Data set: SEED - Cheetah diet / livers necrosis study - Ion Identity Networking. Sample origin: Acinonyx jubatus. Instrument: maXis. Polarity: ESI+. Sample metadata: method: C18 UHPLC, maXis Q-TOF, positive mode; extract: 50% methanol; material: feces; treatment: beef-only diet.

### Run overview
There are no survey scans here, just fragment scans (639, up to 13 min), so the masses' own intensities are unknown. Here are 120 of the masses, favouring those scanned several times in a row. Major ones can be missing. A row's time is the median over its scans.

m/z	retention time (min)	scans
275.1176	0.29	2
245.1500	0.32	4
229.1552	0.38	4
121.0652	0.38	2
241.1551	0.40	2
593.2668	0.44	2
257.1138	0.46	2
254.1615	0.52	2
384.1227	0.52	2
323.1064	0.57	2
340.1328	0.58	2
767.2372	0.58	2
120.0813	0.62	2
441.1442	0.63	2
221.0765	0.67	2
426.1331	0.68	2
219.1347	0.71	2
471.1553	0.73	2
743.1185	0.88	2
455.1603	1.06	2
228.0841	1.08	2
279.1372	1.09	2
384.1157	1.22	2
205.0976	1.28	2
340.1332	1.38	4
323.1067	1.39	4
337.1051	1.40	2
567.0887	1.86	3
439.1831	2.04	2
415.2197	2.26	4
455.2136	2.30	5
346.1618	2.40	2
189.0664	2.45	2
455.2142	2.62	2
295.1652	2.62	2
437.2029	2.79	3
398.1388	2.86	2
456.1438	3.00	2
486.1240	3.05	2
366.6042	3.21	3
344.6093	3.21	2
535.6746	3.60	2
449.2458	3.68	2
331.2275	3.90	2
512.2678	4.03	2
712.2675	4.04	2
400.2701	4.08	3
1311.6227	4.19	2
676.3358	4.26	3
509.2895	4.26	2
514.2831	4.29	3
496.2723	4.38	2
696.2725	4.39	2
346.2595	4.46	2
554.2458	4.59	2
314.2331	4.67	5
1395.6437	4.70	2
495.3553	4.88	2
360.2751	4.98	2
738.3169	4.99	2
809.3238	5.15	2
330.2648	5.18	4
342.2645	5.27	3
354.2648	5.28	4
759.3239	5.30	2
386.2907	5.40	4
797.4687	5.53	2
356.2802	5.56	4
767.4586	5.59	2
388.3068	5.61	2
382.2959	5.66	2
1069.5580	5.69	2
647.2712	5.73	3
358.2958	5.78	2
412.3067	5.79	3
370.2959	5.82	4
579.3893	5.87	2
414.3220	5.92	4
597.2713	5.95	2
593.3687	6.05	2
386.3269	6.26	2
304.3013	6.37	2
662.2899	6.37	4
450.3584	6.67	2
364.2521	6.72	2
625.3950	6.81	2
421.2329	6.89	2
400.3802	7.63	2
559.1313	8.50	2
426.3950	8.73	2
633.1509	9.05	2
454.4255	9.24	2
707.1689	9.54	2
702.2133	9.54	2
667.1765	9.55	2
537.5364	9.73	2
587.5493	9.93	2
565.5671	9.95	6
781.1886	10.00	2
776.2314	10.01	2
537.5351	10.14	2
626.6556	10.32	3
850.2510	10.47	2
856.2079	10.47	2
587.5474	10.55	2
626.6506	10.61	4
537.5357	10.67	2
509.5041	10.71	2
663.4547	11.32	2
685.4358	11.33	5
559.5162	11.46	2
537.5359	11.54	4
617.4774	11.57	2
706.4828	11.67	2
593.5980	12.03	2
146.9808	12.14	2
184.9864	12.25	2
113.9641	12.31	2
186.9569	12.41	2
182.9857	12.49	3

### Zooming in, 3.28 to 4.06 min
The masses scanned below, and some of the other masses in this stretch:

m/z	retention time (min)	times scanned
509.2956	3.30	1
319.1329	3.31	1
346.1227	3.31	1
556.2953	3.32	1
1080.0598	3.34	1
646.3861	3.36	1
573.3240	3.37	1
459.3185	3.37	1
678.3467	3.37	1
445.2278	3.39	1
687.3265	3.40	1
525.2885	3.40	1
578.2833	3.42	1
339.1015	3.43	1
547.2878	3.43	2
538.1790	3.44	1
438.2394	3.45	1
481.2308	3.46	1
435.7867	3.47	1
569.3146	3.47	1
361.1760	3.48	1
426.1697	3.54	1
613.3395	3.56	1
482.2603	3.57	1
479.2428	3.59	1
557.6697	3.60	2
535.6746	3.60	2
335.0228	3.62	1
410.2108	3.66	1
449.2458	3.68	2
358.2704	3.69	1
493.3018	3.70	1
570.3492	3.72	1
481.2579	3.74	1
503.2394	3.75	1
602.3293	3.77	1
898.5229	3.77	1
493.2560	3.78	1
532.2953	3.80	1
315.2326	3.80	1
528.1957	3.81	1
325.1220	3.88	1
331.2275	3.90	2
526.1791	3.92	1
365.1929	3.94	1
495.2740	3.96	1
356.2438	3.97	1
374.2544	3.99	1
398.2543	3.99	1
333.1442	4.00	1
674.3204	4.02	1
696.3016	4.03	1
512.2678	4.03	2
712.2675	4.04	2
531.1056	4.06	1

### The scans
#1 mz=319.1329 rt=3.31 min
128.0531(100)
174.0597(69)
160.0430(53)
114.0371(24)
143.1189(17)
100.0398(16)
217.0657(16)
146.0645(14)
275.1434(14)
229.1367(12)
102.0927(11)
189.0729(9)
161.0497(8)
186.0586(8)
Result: Tentative formulas, best first: C13H23N2O5S+ 0.18. Precursor loses CO2 to 275.1434. By mass alone: 143.1189 C7H15N2O+, 100.0398 C4H6NO2+.

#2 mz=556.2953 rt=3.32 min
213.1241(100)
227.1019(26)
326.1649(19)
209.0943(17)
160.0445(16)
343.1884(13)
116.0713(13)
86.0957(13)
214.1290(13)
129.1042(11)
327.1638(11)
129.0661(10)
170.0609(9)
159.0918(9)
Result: Ion formula probably C25H42N5O9+. A better scan would help confirm this. Estimated probability 0.69.
Peaks: 86.0957 C5H12N+; 116.0713 C5H10NO2+; 129.0661 C5H9N2O2+; 159.0918 C10H11N2+; 170.0609 C11H8NO+; 209.0943 C13H11N3+•; 213.1241 C10H17N2O3+; 343.1884 C16H27N2O6+
Chance of each structure for C25H41N5O9 [M+H]+: CC(=O)NC(C(=O)NC(C(=O)NC(C(=O)N1CCCC1C(=O)N1CCCC1C(=O)O)C(C)C)C(C)O)C(C)O (in silico) (13%); other (87%)

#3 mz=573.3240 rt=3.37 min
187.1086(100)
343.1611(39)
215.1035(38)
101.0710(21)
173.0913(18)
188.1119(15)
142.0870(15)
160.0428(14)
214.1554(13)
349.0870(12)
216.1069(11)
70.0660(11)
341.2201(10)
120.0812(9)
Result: Likely formula C25H44N6O9 ([M+H]+, ion C25H45N6O9+). Estimated probability 0.88. Likely class: Carboxylic acids and derivatives.
Peaks: 70.0660 C4H8N+; 101.0710 C4H9N2O+; 120.0812 C8H10N+; 142.0870 C7H12NO2+; 187.1086 C8H15N2O3+; 214.1554 C10H20N3O2+; 341.2201 C16H29N4O4+; 343.1611 C14H23N4O6+; 349.0870 C10H15N5O9+•
Chance of each structure for C25H44N6O9 [M+H]+: CC(C)CC(NC(=O)C(CCC(N)=O)NC(=O)C(NC(=O)C(N)CC(=O)O)C(C)C)C(=O)NC(C(=O)O)C(C)C (in silico) (7%); CCC(C)C(NC(=O)C(CCC(N)=O)NC(=O)C(NC(=O)C(N)CC(=O)O)C(C)C)C(=O)NC(C(=O)O)C(C)C (in silico) (4%); other (89%)

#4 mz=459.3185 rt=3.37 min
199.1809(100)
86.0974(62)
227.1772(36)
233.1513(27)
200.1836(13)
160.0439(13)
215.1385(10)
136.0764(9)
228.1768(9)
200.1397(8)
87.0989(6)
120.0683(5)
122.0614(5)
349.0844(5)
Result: Likely formula C22H42N4O6 ([M+H]+, ion C22H43N4O6+). Estimated probability 0.84.
Peaks: 86.0974 C5H12N+; 122.0614 C7H8NO+; 136.0764 C8H10NO+; 199.1809 C11H23N2O+; 200.1397 C9H18N3O2+; 215.1385 C10H19N2O3+; 227.1772 C12H23N2O2+; 233.1513 C10H21N2O4+

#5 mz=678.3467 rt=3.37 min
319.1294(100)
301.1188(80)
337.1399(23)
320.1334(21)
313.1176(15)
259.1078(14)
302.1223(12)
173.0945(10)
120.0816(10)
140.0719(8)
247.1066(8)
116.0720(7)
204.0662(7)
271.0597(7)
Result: By mass alone: 140.0719 C7H10NO2+, 120.0816 C8H10N+.

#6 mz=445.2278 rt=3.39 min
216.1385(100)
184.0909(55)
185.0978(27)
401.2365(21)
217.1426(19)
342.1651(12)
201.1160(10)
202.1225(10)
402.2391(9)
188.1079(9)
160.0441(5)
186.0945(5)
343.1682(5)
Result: Tentative formulas, best first: C23H33N4O3S+ 0.12.

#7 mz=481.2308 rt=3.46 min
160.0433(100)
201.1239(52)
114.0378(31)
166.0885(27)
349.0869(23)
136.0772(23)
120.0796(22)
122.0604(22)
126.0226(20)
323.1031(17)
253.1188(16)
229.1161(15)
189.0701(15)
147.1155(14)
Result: Ion formula probably C22H33N4O8+. A better scan would help confirm this.

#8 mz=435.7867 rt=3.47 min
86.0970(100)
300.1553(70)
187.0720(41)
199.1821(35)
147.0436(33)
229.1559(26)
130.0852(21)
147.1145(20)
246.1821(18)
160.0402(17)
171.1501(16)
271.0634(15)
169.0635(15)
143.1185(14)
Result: By mass alone: 171.1501 C9H19N2O+, 143.1185 C7H15N2O+, 86.0970 C5H12N+.

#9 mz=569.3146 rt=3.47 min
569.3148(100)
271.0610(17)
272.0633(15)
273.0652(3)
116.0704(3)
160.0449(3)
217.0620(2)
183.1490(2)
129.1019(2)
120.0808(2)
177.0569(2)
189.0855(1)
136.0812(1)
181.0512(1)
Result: By mass alone: 120.0808 C8H10N+, 116.0704 C5H10NO2+.

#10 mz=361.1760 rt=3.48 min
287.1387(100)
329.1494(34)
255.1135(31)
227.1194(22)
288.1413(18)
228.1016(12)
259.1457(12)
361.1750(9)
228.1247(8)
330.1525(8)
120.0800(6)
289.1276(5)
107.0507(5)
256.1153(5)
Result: Tentative formulas, best first: C19H25N2O5+ 0.51. If right, neutral C19H24N2O5, [M+H]+. Assuming C19H25N2O5+: assigned product ions: 329.1494 C18H21N2O4+, 287.1387 C16H19N2O3+, 259.1457 C15H19N2O2+, 255.1135 C15H15N2O2+, 228.1016 C14H14NO2+, 227.1194 C14H15N2O+. Precursor loses CH4O to 329.1494.

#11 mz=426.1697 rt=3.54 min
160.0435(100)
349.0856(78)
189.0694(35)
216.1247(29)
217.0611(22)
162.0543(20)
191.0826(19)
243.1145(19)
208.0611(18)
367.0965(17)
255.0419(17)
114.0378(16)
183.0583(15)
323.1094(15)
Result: Precursor loses C3H9N to 367.0965.

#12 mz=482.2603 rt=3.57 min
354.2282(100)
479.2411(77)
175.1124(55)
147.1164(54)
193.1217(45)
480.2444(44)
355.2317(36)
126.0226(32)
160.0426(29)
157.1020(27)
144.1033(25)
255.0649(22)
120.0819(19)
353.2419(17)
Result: By mass alone: 157.1020 C12H13+, 147.1164 C11H15+, 120.0819 C8H10N+.

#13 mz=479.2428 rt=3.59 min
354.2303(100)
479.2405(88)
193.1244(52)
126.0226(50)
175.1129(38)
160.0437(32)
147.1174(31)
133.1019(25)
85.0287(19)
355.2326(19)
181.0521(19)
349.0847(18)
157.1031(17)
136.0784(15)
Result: By mass alone: 147.1174 C11H15+, 133.1019 C10H13+, 85.0287 C4H5O2+.

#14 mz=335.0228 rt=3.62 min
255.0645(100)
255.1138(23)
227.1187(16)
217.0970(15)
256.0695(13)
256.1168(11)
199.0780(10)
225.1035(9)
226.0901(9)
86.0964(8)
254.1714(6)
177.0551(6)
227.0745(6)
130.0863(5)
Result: Likely formula C15H10O7S ([M+H]+, ion C15H11O7S+). A better scan would help confirm this. Estimated probability 0.92.
Peaks: 255.0645 C15H11O4+
Chance of each structure for C15H10O7S [M+H]+: Daidzein 4'-sulfate, O=c1c(-c2ccc(OS(=O)(=O)O)cc2)coc2cc(O)ccc12 (17%); [3-(4-hydroxyphenyl)-4-oxochromen-7-yl] hydrogen sulfate, O=c1c(-c2ccc(O)cc2)coc2cc(OS(=O)(=O)O)ccc12 (6%); other (77%)

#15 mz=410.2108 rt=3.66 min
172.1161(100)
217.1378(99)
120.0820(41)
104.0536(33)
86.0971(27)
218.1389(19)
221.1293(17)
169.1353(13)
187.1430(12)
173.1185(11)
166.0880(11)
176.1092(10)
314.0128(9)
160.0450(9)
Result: Likely formula C20H31N3O4S ([M+H]+, ion C20H32N3O4S+). Estimated probability 0.96. Likely class: Polypeptides.
Peaks: 86.0971 C5H12N+; 104.0536 C4H10NS+; 120.0820 C8H10N+; 172.1161 C9H18NS+; 217.1378 C10H21N2OS+; 221.1293 C12H17N2O2+

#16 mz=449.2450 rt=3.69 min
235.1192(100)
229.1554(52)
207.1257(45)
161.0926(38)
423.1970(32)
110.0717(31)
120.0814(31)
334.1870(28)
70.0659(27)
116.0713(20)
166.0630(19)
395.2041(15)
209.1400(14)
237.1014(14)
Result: Probably not a sample metabolite as such: magnesium adduct ion, MgC17H37N4O8+. Estimated probability 0.81.

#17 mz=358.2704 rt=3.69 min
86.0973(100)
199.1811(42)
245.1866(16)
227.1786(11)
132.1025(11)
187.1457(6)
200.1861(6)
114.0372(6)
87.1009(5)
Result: Likely formula C18H35N3O4 ([M+H]+, ion C18H36N3O4+). Estimated probability 0.96.
Peaks: 86.0973 C5H12N+; 132.1025 C6H14NO2+; 187.1457 C9H19N2O2+; 199.1811 C11H23N2O+; 245.1866 C12H25N2O3+
Chance of each structure for C18H35N3O4 [M+H]+: Leu-leu-leu, CC(C)CC(N)C(=O)NC(CC(C)C)C(=O)NC(CC(C)C)C(=O)O (15%); Ile-Ile-Ile, CCC(C)C(N)C(=O)NC(C(=O)NC(C(=O)O)C(C)CC)C(C)CC (4%); other (81%)

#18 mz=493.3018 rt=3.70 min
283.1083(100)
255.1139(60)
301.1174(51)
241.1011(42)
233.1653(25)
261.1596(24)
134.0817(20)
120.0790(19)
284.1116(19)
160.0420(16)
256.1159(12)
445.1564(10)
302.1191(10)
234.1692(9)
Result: By mass alone: 134.0817 C5H12NO3+.

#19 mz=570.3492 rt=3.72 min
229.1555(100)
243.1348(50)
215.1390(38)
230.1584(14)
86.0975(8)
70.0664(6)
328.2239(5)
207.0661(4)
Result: Likely formula C27H47N5O8 ([M+H]+, ion C27H48N5O8+). Estimated probability 0.76.
Peaks: 86.0975 C5H12N+; 215.1390 C10H19N2O3+; 229.1555 C11H21N2O3+; 243.1348 C11H19N2O4+; 328.2239 C16H30N3O4+

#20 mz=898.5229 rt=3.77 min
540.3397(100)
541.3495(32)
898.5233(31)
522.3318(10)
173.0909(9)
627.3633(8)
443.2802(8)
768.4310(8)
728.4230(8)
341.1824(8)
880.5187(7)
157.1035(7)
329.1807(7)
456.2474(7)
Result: Ion formula probably C41H72N9O13+. Estimated probability 0.57.
Peaks: 880.5187 C41H70N9O12+; 898.5233 C41H72N9O13+ (precursor)

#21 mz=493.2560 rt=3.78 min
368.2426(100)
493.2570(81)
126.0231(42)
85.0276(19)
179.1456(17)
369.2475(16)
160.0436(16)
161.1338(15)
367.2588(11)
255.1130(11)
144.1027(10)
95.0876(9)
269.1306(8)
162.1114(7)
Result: By mass alone: 161.1338 C12H17+, 144.1027 C7H14NO2+.

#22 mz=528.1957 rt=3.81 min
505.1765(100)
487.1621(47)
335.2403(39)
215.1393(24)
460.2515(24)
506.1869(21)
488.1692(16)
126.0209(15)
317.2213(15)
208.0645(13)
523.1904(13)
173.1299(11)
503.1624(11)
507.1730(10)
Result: Unassigned.

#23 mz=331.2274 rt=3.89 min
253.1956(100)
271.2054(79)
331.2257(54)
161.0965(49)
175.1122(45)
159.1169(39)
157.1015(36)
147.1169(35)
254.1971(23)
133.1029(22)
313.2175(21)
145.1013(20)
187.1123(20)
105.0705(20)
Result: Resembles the [M+H-H2O]+ spectrum of 7-hydroxy-1,4a-dimethyl-9-oxo-7-propan-2-yl-2,3,4,4b,5,6,10,10a-octahydrophenanthrene-1-carboxylic acid (CC(C)C1(O)C=C2C(=O)CC3C(C)(C(=O)O)CCCC3(C)C2CC1, m/z 317.2111); the precursor differs by +CH2. 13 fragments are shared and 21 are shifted. Ion formula C21H31O3+. Treat the relationship as a lead only.
Peaks: 105.0705 C8H9+; 145.1013 C11H13+; 147.1169 C11H15+; 157.1015 C12H13+; 159.1169 C12H15+; 161.0965 C11H13O+; 175.1122 C12H15O+; 187.1123 C13H15O+; 253.1956 C19H25+; 271.2054 C19H27O+; 313.2175 C21H29O2+; 331.2257 C21H31O3+ (precursor)

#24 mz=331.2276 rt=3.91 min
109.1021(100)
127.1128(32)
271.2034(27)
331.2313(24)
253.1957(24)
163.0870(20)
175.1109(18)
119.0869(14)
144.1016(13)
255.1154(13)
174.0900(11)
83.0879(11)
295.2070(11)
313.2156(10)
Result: The ion is C21H31O3+. Estimated probability 0.99.
Peaks: 109.1021 C8H13+; 119.0869 C9H11+; 127.1128 C8H15O+; 253.1957 C19H25+; 295.2070 C21H27O+; 313.2156 C21H29O2+; 331.2313 C21H31O3+ (precursor)
Chance of each structure for C21H30O3 [M+H]+: 16,17-Epoxypregnenolone, CC(=O)C12OC1CC1C3CC=C4CC(O)CCC4(C)C3CCC12C (32%); COC1=C(C)C(=O)C2(C)C(=C(C)C=C(C)C2C(C)=CCC(C)C)O1 (16%); CC(=O)C12OC1CC1C3CCC4=CC(O)CCC4(C)C3CCC12C (16%); other (36%)

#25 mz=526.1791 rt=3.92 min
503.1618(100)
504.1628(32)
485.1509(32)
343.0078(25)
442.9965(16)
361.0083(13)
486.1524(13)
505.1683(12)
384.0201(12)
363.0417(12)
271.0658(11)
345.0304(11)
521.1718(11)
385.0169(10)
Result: No annotation.

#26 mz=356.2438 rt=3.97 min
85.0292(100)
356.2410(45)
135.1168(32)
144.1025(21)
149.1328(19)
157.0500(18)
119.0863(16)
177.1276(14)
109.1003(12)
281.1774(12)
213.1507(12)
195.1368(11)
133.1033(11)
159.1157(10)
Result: Lipid: CAR 12:2;O (C19H33NO5, [M+H]+). Only the carbons, unsaturation and extra oxygens of the chain are known.
Peaks: 85.0292 C4H5O2+; 119.0863 C9H11+; 135.1168 C10H15+; 144.1025 C7H14NO2+; 149.1328 C11H17+; 157.0500 C7H9O4+; 177.1276 C12H17O+; 356.2410 C19H34NO5+ (precursor)

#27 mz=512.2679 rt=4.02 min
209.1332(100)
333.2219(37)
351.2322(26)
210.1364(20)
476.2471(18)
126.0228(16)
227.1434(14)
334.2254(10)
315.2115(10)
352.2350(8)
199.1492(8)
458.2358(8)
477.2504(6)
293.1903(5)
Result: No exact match. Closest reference: Taurocholic acid, CC(CCC(=O)NCCS(=O)(=O)O)C1CCC2C3C(O)CC4CC(O)CCC4(C)C3CC(O)C12C ([M+H-H2O]+ 498.2884), shifted by +13.9793 (+O -H2). (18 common, 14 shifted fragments) That gives C26H42NO7S+. The scaffold is a hypothesis.
Peaks: 126.0228 C2H8NO3S+; 199.1492 C15H19+; 209.1332 C16H17+; 227.1434 C16H19O+; 333.2219 C24H29O+; 351.2322 C24H31O2+; 476.2471 C26H38NO5S+

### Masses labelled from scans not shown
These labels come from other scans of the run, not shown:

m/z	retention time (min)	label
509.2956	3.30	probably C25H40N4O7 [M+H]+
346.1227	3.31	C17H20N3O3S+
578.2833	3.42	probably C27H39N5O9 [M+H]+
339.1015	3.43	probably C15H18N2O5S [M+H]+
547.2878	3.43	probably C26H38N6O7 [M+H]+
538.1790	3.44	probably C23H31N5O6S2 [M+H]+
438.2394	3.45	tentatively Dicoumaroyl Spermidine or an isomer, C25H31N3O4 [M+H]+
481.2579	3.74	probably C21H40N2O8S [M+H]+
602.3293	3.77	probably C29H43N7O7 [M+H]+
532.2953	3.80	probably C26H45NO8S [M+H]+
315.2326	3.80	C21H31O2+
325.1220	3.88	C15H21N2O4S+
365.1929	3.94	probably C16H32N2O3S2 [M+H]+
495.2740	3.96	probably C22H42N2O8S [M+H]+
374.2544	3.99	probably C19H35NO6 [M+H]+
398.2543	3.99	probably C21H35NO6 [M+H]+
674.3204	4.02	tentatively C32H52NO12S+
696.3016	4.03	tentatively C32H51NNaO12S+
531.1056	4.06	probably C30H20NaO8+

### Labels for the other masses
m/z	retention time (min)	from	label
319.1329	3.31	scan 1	unknown
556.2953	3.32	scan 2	tentatively C25H42N5O9+
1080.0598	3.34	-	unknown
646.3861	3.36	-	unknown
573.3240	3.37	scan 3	probably C25H44N6O9 [M+H]+
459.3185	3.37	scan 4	probably C22H42N4O6 [M+H]+
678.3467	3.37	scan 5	unknown
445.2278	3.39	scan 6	unknown
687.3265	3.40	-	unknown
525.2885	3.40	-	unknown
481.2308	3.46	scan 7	tentatively C22H33N4O8+
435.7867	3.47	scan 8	unknown
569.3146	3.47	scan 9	unknown
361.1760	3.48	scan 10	unknown
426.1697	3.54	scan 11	unknown
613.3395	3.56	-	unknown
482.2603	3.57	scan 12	unknown
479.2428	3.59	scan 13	unknown
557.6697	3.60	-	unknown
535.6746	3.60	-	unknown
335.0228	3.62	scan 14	probably C15H10O7S [M+H]+
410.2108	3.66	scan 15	probably C20H31N3O4S [M+H]+
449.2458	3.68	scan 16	probably a magnesium adduct ion
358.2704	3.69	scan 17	probably C18H35N3O4 [M+H]+
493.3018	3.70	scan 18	unknown
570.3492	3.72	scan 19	probably C27H47N5O8 [M+H]+
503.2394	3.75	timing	probably [M+Na]+ of the molecule that gives 481.2579 (C21H40N2O8S)
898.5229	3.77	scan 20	tentatively C41H72N9O13+
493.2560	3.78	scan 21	unknown
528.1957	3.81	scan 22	unknown
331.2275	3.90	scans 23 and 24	C21H31O3+
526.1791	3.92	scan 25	unknown
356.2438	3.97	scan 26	CAR 12:2;O, C19H33NO5 [M+H]+
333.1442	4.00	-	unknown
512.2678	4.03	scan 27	C26H42NO7S+
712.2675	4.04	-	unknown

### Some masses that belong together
- At 3.74 min, 2 masses probably come from one molecule, C21H40N2O8S: 481.2579 [M+H]+ and 503.2394 [M+Na]+.